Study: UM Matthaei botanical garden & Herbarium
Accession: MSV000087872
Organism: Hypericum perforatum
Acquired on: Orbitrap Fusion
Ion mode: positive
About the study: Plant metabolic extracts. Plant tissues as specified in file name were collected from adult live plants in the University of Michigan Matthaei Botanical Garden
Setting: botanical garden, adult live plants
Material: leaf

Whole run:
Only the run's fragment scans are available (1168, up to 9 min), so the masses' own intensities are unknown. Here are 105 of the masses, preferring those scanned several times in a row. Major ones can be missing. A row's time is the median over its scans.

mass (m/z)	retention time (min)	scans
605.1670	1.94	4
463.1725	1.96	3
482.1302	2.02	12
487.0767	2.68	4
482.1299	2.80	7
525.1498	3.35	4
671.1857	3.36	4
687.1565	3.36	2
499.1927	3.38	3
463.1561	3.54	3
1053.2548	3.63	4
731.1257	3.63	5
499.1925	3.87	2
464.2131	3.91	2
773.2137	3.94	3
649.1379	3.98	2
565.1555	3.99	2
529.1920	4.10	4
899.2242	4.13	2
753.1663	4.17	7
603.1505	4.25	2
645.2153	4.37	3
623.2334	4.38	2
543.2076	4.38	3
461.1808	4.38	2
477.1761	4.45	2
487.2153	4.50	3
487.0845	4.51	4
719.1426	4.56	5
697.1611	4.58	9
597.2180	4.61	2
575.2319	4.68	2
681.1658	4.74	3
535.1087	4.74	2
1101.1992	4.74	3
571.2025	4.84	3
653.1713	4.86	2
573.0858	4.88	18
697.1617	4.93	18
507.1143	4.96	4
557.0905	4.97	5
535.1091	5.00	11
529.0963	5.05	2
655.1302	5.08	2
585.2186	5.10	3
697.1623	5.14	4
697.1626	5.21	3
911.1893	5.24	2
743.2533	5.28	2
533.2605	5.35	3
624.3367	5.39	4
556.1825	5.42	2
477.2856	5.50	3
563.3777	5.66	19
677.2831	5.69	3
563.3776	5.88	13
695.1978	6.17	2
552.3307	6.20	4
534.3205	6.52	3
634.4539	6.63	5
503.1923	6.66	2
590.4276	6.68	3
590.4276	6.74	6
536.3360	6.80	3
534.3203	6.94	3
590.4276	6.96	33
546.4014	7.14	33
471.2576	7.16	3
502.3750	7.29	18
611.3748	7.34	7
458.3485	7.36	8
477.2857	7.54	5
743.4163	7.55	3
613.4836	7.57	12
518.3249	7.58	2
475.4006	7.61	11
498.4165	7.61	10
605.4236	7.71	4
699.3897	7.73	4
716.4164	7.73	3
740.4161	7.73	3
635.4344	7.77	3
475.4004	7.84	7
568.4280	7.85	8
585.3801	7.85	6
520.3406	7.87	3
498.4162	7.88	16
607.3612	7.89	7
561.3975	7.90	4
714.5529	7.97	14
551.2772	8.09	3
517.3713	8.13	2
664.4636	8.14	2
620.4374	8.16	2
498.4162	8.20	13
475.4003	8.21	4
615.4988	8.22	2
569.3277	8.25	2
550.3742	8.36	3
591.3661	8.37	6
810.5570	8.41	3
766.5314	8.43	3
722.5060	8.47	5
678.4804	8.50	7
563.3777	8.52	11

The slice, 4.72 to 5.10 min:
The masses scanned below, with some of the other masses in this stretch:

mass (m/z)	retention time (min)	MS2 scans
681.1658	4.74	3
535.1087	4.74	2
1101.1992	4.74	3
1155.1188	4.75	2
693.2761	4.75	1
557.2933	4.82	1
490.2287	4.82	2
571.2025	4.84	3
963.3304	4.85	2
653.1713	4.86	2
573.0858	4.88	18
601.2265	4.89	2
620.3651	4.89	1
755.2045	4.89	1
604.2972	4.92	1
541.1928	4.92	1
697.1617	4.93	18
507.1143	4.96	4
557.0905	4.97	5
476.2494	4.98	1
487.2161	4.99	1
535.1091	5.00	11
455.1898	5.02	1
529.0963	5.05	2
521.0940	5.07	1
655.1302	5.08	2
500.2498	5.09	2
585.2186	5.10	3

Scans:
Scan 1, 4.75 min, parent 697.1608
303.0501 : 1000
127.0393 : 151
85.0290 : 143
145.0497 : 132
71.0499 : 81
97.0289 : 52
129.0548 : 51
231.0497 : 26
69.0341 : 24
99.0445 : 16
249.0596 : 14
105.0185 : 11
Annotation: Composition C30H33O19+; not identified further. Estimated probability 1.00. Likely class: Flavonoids.
Assigned peaks:
  71.0499 C4H7O+
  85.0290 C4H5O2+
  97.0289 C5H5O2+
  127.0393 C6H7O3+
  129.0548 C6H9O3+
  145.0497 C6H9O4+
  303.0501 C15H11O7+

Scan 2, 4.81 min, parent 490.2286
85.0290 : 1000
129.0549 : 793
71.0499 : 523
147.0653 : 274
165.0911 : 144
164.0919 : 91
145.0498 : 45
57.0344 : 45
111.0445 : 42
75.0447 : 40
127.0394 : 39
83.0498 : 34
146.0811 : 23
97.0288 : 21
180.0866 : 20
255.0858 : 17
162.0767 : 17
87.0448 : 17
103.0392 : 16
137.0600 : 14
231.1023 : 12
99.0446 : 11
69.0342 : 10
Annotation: Tentatively Eugenol rutinoside, C=CCc1ccc(OC2OC(COC3OC(C)C(O)C(O)C3O)C(O)C(O)C2O)c(OC)c1 or a related isomer (C22H32O11, [M+NH4]+). Estimated probability 0.52.
Candidates for C22H32O11 [M+NH4]+, with the chance of each:
  Eugenol rutinoside, C=CCc1ccc(OC2OC(COC3OC(C)C(O)C(O)C3O)C(O)C(O)C2O)c(OC)c1 35%
  not listed 65%
Assigned peaks:
  57.0344 C3H5O+
  71.0499 C4H7O+
  75.0447 C3H7O2+
  85.0290 C4H5O2+
  111.0445 C6H7O2+
  129.0549 C6H9O3+
  145.0498 C6H9O4+
  147.0653 C6H11O4+
  164.0919 C6H14NO4+
  165.0911 C10H13O2+

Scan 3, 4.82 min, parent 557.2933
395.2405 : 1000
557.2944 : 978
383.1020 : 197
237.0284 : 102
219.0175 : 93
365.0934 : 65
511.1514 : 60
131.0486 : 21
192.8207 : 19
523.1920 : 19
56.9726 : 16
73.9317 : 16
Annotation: Tentative composition C26H46NaO11+. This ion alone may not settle the call.

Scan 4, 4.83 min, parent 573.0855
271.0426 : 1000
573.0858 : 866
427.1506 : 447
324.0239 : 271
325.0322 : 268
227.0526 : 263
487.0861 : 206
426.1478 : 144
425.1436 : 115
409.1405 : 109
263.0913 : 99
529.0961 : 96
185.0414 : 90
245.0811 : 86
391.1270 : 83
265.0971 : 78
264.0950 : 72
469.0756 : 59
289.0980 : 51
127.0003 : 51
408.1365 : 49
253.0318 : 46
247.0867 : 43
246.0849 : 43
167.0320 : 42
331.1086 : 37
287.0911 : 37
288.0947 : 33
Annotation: Likely Quercetin 3-O-malonylglucoside, O=C(O)CC(=O)OCC1OC(Oc2c(-c3ccc(O)c(O)c3)oc3cc(O)cc(O)c3c2=O)C(O)C(O)C1O or a close isomer (C24H22O15, [M+Na]+). Estimated probability 0.89. Likely class: Flavonoids.
Candidates for C24H22O15 [M+Na]+, with the chance of each:
  Quercetin 3-O-malonylglucoside, O=C(O)CC(=O)OCC1OC(Oc2c(-c3ccc(O)c(O)c3)oc3cc(O)cc(O)c3c2=O)C(O)C(O)C1O 15%
  O=C(O)CC(=O)OC1C(O)C(CO)OC(Oc2c(-c3ccc(O)c(O)c3)oc3cc(O)cc(O)c3c2=O)C1O 5%
  not listed 80%
Assigned peaks:
  127.0003 C3H4NaO4+
  167.0320 C6H8NaO4+
  245.0811 C14H13O4+
  263.0913 C12H16NaO5+
  271.0426 C9H12NaO8+
  325.0322 C15H10NaO7+
  469.0756 C21H18NaO11+
  487.0861 C21H20NaO12+
  529.0961 C23H22NaO13+
  573.0858 precursor

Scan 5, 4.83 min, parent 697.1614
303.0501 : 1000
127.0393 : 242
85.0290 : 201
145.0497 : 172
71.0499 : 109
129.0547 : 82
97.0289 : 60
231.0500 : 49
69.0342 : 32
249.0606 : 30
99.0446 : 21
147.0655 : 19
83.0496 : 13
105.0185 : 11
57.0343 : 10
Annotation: Composition C30H33O19+; not identified further. Estimated probability 1.00. Likely class: Flavonoids.
Assigned peaks:
  71.0499 C4H7O+
  85.0290 C4H5O2+
  97.0289 C5H5O2+
  127.0393 C6H7O3+
  129.0547 C6H9O3+
  145.0497 C6H9O4+
  303.0501 C15H11O7+

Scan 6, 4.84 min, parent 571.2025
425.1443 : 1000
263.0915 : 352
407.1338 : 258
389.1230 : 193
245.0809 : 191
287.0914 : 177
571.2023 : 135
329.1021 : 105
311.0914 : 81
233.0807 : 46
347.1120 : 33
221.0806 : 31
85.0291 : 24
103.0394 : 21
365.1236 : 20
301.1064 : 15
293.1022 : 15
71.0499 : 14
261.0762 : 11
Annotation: Ion C26H35O14+, likely [M+H]+ of C26H34O14; structure open.

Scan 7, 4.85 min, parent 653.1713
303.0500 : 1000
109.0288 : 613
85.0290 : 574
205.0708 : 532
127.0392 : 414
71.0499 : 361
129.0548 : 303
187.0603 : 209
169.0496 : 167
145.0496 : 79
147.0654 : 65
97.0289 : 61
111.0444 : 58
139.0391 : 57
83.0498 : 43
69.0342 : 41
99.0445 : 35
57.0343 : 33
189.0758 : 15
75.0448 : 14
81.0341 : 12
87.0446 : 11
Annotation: Composition C29H33O17+; not identified further. Estimated probability 0.99. Likely class: Flavonoids.
Assigned peaks:
  69.0342 C4H5O+
  71.0499 C4H7O+
  83.0498 C5H7O+
  85.0290 C4H5O2+
  97.0289 C5H5O2+
  109.0288 C6H5O2+
  111.0444 C6H7O2+
  127.0392 C6H7O3+
  129.0548 C6H9O3+
  139.0391 C7H7O3+
  145.0496 C6H9O4+
  147.0654 C6H11O4+
  169.0496 C8H9O4+
  187.0603 C8H11O5+
  205.0708 C8H13O6+

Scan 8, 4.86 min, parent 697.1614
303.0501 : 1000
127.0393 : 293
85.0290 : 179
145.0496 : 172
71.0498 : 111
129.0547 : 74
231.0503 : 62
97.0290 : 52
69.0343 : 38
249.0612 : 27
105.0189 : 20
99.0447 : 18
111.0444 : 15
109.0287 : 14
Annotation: Composition C30H33O19+; not identified further. Estimated probability 1.00. Likely class: Flavonoids.
Assigned peaks:
  71.0498 C4H7O+
  85.0290 C4H5O2+
  97.0290 C5H5O2+
  127.0393 C6H7O3+
  129.0547 C6H9O3+
  145.0496 C6H9O4+
  231.0503 C9H11O7+
  303.0501 C15H11O7+

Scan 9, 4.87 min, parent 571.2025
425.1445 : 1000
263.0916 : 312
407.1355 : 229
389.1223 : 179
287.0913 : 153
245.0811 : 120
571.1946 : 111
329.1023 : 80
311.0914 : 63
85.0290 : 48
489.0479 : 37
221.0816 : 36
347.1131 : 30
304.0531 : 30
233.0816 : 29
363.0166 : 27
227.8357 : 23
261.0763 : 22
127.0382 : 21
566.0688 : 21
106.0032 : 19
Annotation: Ion C26H35O14+, likely [M+H]+ of C26H34O14; structure open. Estimated probability 1.00.
Assigned peaks:
  85.0290 C4H5O2+
  245.0811 C14H13O4+
  263.0916 C14H15O5+
  329.1023 C18H17O6+
  407.1355 C20H23O9+
  425.1445 C20H25O10+

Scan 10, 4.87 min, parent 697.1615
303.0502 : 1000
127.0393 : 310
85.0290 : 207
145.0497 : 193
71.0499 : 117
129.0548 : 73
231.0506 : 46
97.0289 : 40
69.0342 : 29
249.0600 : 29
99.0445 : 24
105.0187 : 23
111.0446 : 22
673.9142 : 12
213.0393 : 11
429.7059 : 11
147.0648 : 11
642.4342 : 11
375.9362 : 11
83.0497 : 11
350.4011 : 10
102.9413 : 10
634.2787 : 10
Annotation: Composition C30H33O19+; not identified further. Estimated probability 1.00. Likely class: Flavonoids.
Assigned peaks:
  71.0499 C4H7O+
  85.0290 C4H5O2+
  127.0393 C6H7O3+
  129.0548 C6H9O3+
  145.0497 C6H9O4+
  231.0506 C9H11O7+
  303.0502 C15H11O7+

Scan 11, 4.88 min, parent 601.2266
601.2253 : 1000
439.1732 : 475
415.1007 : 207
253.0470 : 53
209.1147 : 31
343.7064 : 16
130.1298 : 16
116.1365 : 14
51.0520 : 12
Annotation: Tentative composition C29H38NaO12+. This ion alone may not settle the call. Estimated probability 0.83.
Assigned peaks:
  415.1007 C19H20NaO9+
  439.1732 C23H28NaO7+
  601.2253 precursor

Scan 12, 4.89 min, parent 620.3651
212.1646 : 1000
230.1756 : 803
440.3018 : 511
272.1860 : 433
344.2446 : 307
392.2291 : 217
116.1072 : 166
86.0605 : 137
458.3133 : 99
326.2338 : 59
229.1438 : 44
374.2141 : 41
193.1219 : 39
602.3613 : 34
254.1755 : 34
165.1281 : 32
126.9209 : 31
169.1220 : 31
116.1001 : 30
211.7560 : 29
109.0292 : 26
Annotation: Mass differences fit C6H12O6 to 440.3018. Tentative formulas, best first: C30H54NO12+ 0.70. Under C30H54NO12+: assigned ions: 458.3133 C24H44NO7+, 440.3018 C24H42NO6+, 392.2291 C18H34NO8+, 344.2446 C18H34NO5+, 326.2338 C18H32NO4+, 272.1860 C14H26NO4+, 230.1756 C12H24NO3+, 229.1438 C12H21O4+, 212.1646 C12H22NO2+.

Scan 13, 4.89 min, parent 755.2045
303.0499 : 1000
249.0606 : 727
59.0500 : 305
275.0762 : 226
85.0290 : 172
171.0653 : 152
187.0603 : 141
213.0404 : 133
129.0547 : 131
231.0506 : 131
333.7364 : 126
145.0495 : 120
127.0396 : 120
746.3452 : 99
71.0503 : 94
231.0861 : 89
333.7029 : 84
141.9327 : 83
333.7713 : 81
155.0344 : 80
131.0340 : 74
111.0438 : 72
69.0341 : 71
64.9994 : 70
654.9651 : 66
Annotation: Ion C33H39O20+, likely [M+H]+ of C33H38O20; structure open. Estimated probability 0.75.
Assigned peaks:
  59.0500 C3H7O+
  69.0341 C4H5O+
  71.0503 C4H7O+
  85.0290 C4H5O2+
  111.0438 C6H7O2+
  127.0396 C6H7O3+
  129.0547 C6H9O3+
  131.0340 C5H7O4+
  145.0495 C6H9O4+
  155.0344 C7H7O4+
  171.0653 C8H11O4+
  187.0603 C8H11O5+
  213.0404 C9H9O6+
  231.0506 C9H11O7+
  249.0606 C9H13O8+

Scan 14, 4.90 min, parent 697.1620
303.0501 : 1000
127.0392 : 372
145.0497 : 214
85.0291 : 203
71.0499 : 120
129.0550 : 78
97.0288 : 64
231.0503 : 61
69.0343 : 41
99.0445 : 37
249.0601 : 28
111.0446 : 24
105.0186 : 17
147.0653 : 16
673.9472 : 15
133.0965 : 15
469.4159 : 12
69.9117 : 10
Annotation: Composition C30H33O19+; not identified further. Estimated probability 1.00. Likely class: Flavonoids.
Assigned peaks:
  69.0343 C4H5O+
  71.0499 C4H7O+
  85.0291 C4H5O2+
  97.0288 C5H5O2+
  127.0392 C6H7O3+
  129.0550 C6H9O3+
  145.0497 C6H9O4+
  231.0503 C9H11O7+
  303.0501 C15H11O7+

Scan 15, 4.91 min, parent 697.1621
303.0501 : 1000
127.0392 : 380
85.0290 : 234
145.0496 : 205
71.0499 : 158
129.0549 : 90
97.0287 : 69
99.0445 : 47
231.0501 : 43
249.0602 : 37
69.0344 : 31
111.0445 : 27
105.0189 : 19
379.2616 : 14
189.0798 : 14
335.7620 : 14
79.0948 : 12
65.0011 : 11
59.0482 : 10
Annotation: Composition C30H33O19+; not identified further. Estimated probability 1.00. Likely class: Flavonoids.
Assigned peaks:
  71.0499 C4H7O+
  85.0290 C4H5O2+
  97.0287 C5H5O2+
  99.0445 C5H7O2+
  127.0392 C6H7O3+
  129.0549 C6H9O3+
  145.0496 C6H9O4+
  231.0501 C9H11O7+
  303.0501 C15H11O7+

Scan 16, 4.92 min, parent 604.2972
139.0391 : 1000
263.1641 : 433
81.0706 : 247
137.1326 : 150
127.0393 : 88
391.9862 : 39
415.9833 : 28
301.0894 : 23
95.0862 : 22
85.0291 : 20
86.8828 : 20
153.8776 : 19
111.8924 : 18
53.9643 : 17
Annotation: Tentative composition C28H46NO13+. A better scan would help confirm this. Estimated probability 0.78.
Assigned peaks:
  81.0706 C6H9+
  127.0393 C6H7O3+
  137.1326 C10H17+
  139.0391 C7H7O3+

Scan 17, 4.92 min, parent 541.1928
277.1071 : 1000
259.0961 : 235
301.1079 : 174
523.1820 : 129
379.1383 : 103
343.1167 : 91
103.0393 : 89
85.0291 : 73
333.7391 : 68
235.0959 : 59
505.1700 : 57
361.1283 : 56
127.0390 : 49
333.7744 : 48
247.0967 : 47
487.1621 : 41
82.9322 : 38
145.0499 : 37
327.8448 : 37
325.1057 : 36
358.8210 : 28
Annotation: Ion C25H33O13+, likely [M+H]+ of C25H32O13; structure open.

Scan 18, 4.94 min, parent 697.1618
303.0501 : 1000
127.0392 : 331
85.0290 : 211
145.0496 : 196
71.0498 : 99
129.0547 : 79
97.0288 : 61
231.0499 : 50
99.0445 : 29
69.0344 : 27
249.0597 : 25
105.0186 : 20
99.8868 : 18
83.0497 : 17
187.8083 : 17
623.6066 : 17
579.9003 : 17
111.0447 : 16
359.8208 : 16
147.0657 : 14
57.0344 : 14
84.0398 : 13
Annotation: Composition C30H33O19+; not identified further. Estimated probability 1.00. Likely class: Flavonoids.
Assigned peaks:
  71.0498 C4H7O+
  85.0290 C4H5O2+
  97.0288 C5H5O2+
  127.0392 C6H7O3+
  129.0547 C6H9O3+
  145.0496 C6H9O4+
  303.0501 C15H11O7+

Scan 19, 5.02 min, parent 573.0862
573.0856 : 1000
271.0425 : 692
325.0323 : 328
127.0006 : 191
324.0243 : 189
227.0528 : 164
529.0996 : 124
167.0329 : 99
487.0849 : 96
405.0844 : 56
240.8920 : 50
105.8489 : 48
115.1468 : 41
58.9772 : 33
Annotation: Tentatively Quercetin 3-O-malonylglucoside, O=C(O)CC(=O)OCC1OC(Oc2c(-c3ccc(O)c(O)c3)oc3cc(O)cc(O)c3c2=O)C(O)C(O)C1O or a related isomer (C24H22O15, [M+Na]+). Estimated probability 0.54.
Assigned peaks:
  127.0006 C3H4NaO4+
  167.0329 C6H8NaO4+
  227.0528 C8H12NaO6+
  324.0243 C15H9NaO7+•
  325.0323 C15H10NaO7+
  405.0844 C19H17O10+
  529.0996 C23H22NaO13+
  573.0856 precursor

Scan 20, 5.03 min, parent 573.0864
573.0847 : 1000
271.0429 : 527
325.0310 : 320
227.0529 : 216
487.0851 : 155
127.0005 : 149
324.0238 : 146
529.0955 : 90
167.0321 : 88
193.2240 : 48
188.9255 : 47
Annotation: Tentatively Quercetin 3-O-malonylglucoside, O=C(O)CC(=O)OCC1OC(Oc2c(-c3ccc(O)c(O)c3)oc3cc(O)cc(O)c3c2=O)C(O)C(O)C1O or a related isomer (C24H22O15, [M+Na]+). Estimated probability 0.54.
Assigned peaks:
  127.0005 C3H4NaO4+
  167.0321 C6H8NaO4+
  227.0529 C8H12NaO6+
  271.0429 C9H12NaO8+
  487.0851 C21H20NaO12+
  573.0847 precursor

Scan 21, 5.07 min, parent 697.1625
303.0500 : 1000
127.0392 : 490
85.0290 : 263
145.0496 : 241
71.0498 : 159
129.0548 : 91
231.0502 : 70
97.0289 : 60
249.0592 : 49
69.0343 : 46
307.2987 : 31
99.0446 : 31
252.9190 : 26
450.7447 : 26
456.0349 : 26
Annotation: Composition C30H33O19+; not identified further. Estimated probability 1.00. Likely class: Flavonoids.
Assigned peaks:
  69.0343 C4H5O+
  71.0498 C4H7O+
  85.0290 C4H5O2+
  97.0289 C5H5O2+
  127.0392 C6H7O3+
  129.0548 C6H9O3+
  145.0496 C6H9O4+
  231.0502 C9H11O7+

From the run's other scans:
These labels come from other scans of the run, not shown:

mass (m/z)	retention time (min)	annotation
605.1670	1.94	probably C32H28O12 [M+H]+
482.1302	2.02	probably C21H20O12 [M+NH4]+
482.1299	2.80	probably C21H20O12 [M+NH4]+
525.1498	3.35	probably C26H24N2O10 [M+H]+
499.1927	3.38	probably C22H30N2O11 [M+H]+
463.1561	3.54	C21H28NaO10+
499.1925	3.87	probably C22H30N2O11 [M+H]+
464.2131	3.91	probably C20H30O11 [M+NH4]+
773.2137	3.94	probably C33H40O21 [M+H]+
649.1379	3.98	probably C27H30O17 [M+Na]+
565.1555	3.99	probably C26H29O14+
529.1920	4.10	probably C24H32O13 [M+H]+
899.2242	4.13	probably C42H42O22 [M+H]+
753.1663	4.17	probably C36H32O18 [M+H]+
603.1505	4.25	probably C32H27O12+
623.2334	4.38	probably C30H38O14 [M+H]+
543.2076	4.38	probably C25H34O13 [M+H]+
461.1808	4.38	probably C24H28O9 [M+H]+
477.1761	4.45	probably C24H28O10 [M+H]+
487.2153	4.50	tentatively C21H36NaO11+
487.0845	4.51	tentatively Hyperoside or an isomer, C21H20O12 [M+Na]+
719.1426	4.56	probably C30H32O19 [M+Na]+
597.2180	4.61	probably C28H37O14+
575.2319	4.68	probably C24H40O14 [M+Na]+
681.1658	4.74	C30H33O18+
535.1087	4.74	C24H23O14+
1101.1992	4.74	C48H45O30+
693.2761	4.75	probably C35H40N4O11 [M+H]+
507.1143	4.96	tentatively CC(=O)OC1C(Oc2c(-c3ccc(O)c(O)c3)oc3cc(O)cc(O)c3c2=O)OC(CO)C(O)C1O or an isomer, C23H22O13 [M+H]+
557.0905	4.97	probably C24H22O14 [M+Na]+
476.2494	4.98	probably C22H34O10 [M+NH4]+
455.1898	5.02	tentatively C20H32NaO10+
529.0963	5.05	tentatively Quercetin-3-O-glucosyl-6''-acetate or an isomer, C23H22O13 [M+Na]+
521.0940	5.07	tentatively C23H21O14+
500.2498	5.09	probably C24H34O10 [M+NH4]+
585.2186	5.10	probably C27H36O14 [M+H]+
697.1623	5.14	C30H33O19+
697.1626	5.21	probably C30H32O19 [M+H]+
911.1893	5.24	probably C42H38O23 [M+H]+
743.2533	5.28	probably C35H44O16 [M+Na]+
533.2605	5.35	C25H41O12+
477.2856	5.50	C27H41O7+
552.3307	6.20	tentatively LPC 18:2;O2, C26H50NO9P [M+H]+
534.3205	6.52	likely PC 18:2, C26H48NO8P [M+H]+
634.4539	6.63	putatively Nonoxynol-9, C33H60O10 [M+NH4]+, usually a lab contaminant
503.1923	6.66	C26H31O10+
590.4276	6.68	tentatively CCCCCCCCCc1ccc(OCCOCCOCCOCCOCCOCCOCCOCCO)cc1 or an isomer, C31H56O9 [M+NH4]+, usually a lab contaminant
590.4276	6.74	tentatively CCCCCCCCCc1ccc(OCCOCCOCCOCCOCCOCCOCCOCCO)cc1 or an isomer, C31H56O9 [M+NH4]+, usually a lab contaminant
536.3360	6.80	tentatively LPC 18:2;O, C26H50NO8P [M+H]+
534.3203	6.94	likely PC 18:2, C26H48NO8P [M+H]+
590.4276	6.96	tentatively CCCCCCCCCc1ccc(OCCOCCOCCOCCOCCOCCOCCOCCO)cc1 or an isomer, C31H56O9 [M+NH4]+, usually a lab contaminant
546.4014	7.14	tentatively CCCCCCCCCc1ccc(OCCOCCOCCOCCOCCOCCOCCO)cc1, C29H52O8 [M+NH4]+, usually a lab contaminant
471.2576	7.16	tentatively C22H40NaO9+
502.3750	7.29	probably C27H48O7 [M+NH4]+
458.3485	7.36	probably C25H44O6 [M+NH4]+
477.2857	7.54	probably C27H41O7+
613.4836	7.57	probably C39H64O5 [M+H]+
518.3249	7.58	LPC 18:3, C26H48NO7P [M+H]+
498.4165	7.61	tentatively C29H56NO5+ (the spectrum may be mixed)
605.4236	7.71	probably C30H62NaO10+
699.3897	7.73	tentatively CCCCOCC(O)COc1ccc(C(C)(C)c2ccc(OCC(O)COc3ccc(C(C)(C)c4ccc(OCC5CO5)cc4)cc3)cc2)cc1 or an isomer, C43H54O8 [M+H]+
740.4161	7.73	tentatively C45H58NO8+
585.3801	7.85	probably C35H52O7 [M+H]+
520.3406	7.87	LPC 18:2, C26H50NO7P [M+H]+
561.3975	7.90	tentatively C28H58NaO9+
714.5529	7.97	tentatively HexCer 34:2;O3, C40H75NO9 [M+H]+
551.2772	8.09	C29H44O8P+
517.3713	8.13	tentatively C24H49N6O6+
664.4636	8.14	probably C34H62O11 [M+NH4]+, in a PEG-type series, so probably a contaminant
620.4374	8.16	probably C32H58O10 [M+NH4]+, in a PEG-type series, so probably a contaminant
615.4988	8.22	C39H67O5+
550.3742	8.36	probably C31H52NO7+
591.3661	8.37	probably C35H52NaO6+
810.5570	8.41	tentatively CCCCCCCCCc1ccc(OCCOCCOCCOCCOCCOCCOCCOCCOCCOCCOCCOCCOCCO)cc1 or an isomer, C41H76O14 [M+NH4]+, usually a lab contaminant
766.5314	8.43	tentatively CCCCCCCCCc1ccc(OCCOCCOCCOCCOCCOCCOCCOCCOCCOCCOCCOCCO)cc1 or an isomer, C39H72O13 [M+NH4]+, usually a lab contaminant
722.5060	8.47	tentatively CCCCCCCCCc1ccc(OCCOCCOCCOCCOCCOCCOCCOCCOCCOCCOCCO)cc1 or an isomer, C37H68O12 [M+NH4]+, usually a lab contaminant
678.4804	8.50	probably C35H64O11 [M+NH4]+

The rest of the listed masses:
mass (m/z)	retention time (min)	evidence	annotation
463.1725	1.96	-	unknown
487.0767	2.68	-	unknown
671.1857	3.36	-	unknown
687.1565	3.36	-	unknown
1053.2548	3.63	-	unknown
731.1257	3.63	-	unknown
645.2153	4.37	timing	probably [M+Na]+ of the molecule that gives 623.2334 (C30H38O14)
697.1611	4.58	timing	probably [M+H]+ of the molecule that gives 719.1426 (C30H32O19)
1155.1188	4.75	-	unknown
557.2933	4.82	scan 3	tentatively C26H46NaO11+
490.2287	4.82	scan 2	tentatively Eugenol rutinoside or an isomer, C22H32O11 [M+NH4]+
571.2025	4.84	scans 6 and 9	probably C26H34O14 [M+H]+
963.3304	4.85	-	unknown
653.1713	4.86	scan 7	C29H33O17+
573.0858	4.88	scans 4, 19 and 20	likely Quercetin 3-O-malonylglucoside or an isomer, C24H22O15 [M+Na]+
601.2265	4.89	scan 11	tentatively C29H38NaO12+
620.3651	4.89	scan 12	unknown
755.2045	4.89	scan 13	probably C33H38O20 [M+H]+
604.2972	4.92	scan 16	tentatively C28H46NO13+
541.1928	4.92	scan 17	probably C25H32O13 [M+H]+
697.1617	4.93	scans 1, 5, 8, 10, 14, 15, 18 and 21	C30H33O19+
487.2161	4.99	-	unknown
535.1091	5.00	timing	probably [M+H]+ of the molecule that gives 557.0905 (C24H22O14)
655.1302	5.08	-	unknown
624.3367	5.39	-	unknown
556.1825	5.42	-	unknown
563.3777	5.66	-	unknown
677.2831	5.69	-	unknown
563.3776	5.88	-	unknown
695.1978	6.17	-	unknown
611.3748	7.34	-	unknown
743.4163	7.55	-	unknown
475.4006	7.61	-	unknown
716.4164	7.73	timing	probably [M+NH4]+ of the molecule that gives 699.3897 (C43H54O8)
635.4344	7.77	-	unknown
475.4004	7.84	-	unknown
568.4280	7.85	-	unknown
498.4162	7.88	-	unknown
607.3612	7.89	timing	probably [M+Na]+ of the molecule that gives 585.3801 (C35H52O7)
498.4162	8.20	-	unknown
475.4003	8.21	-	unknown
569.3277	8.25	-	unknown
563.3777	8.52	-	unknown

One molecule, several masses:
- At 4.38 min, 2 masses probably come from one molecule, C30H38O14: 623.2334 [M+H]+ and 645.2153 [M+Na]+.
- At 4.56 min, 2 masses probably come from one molecule, C30H32O19: 719.1426 [M+Na]+ and 697.1611 [M+H]+.
- At 4.97 min, 2 masses probably come from one molecule, C24H22O14: 557.0905 [M+Na]+ and 535.1091 [M+H]+.
- At 7.73 min, 2 masses probably come from one molecule, tentatively CCCCOCC(O)COc1ccc(C(C)(C)c2ccc(OCC(O)COc3ccc(C(C)(C)c4ccc(OCC5CO5)cc4)cc3)cc2)cc1 or an isomer (C43H54O8): 699.3897 [M+H]+ and 716.4164 [M+NH4]+.
- At 7.85 min, 2 masses probably come from one molecule, C35H52O7: 585.3801 [M+H]+ and 607.3612 [M+Na]+.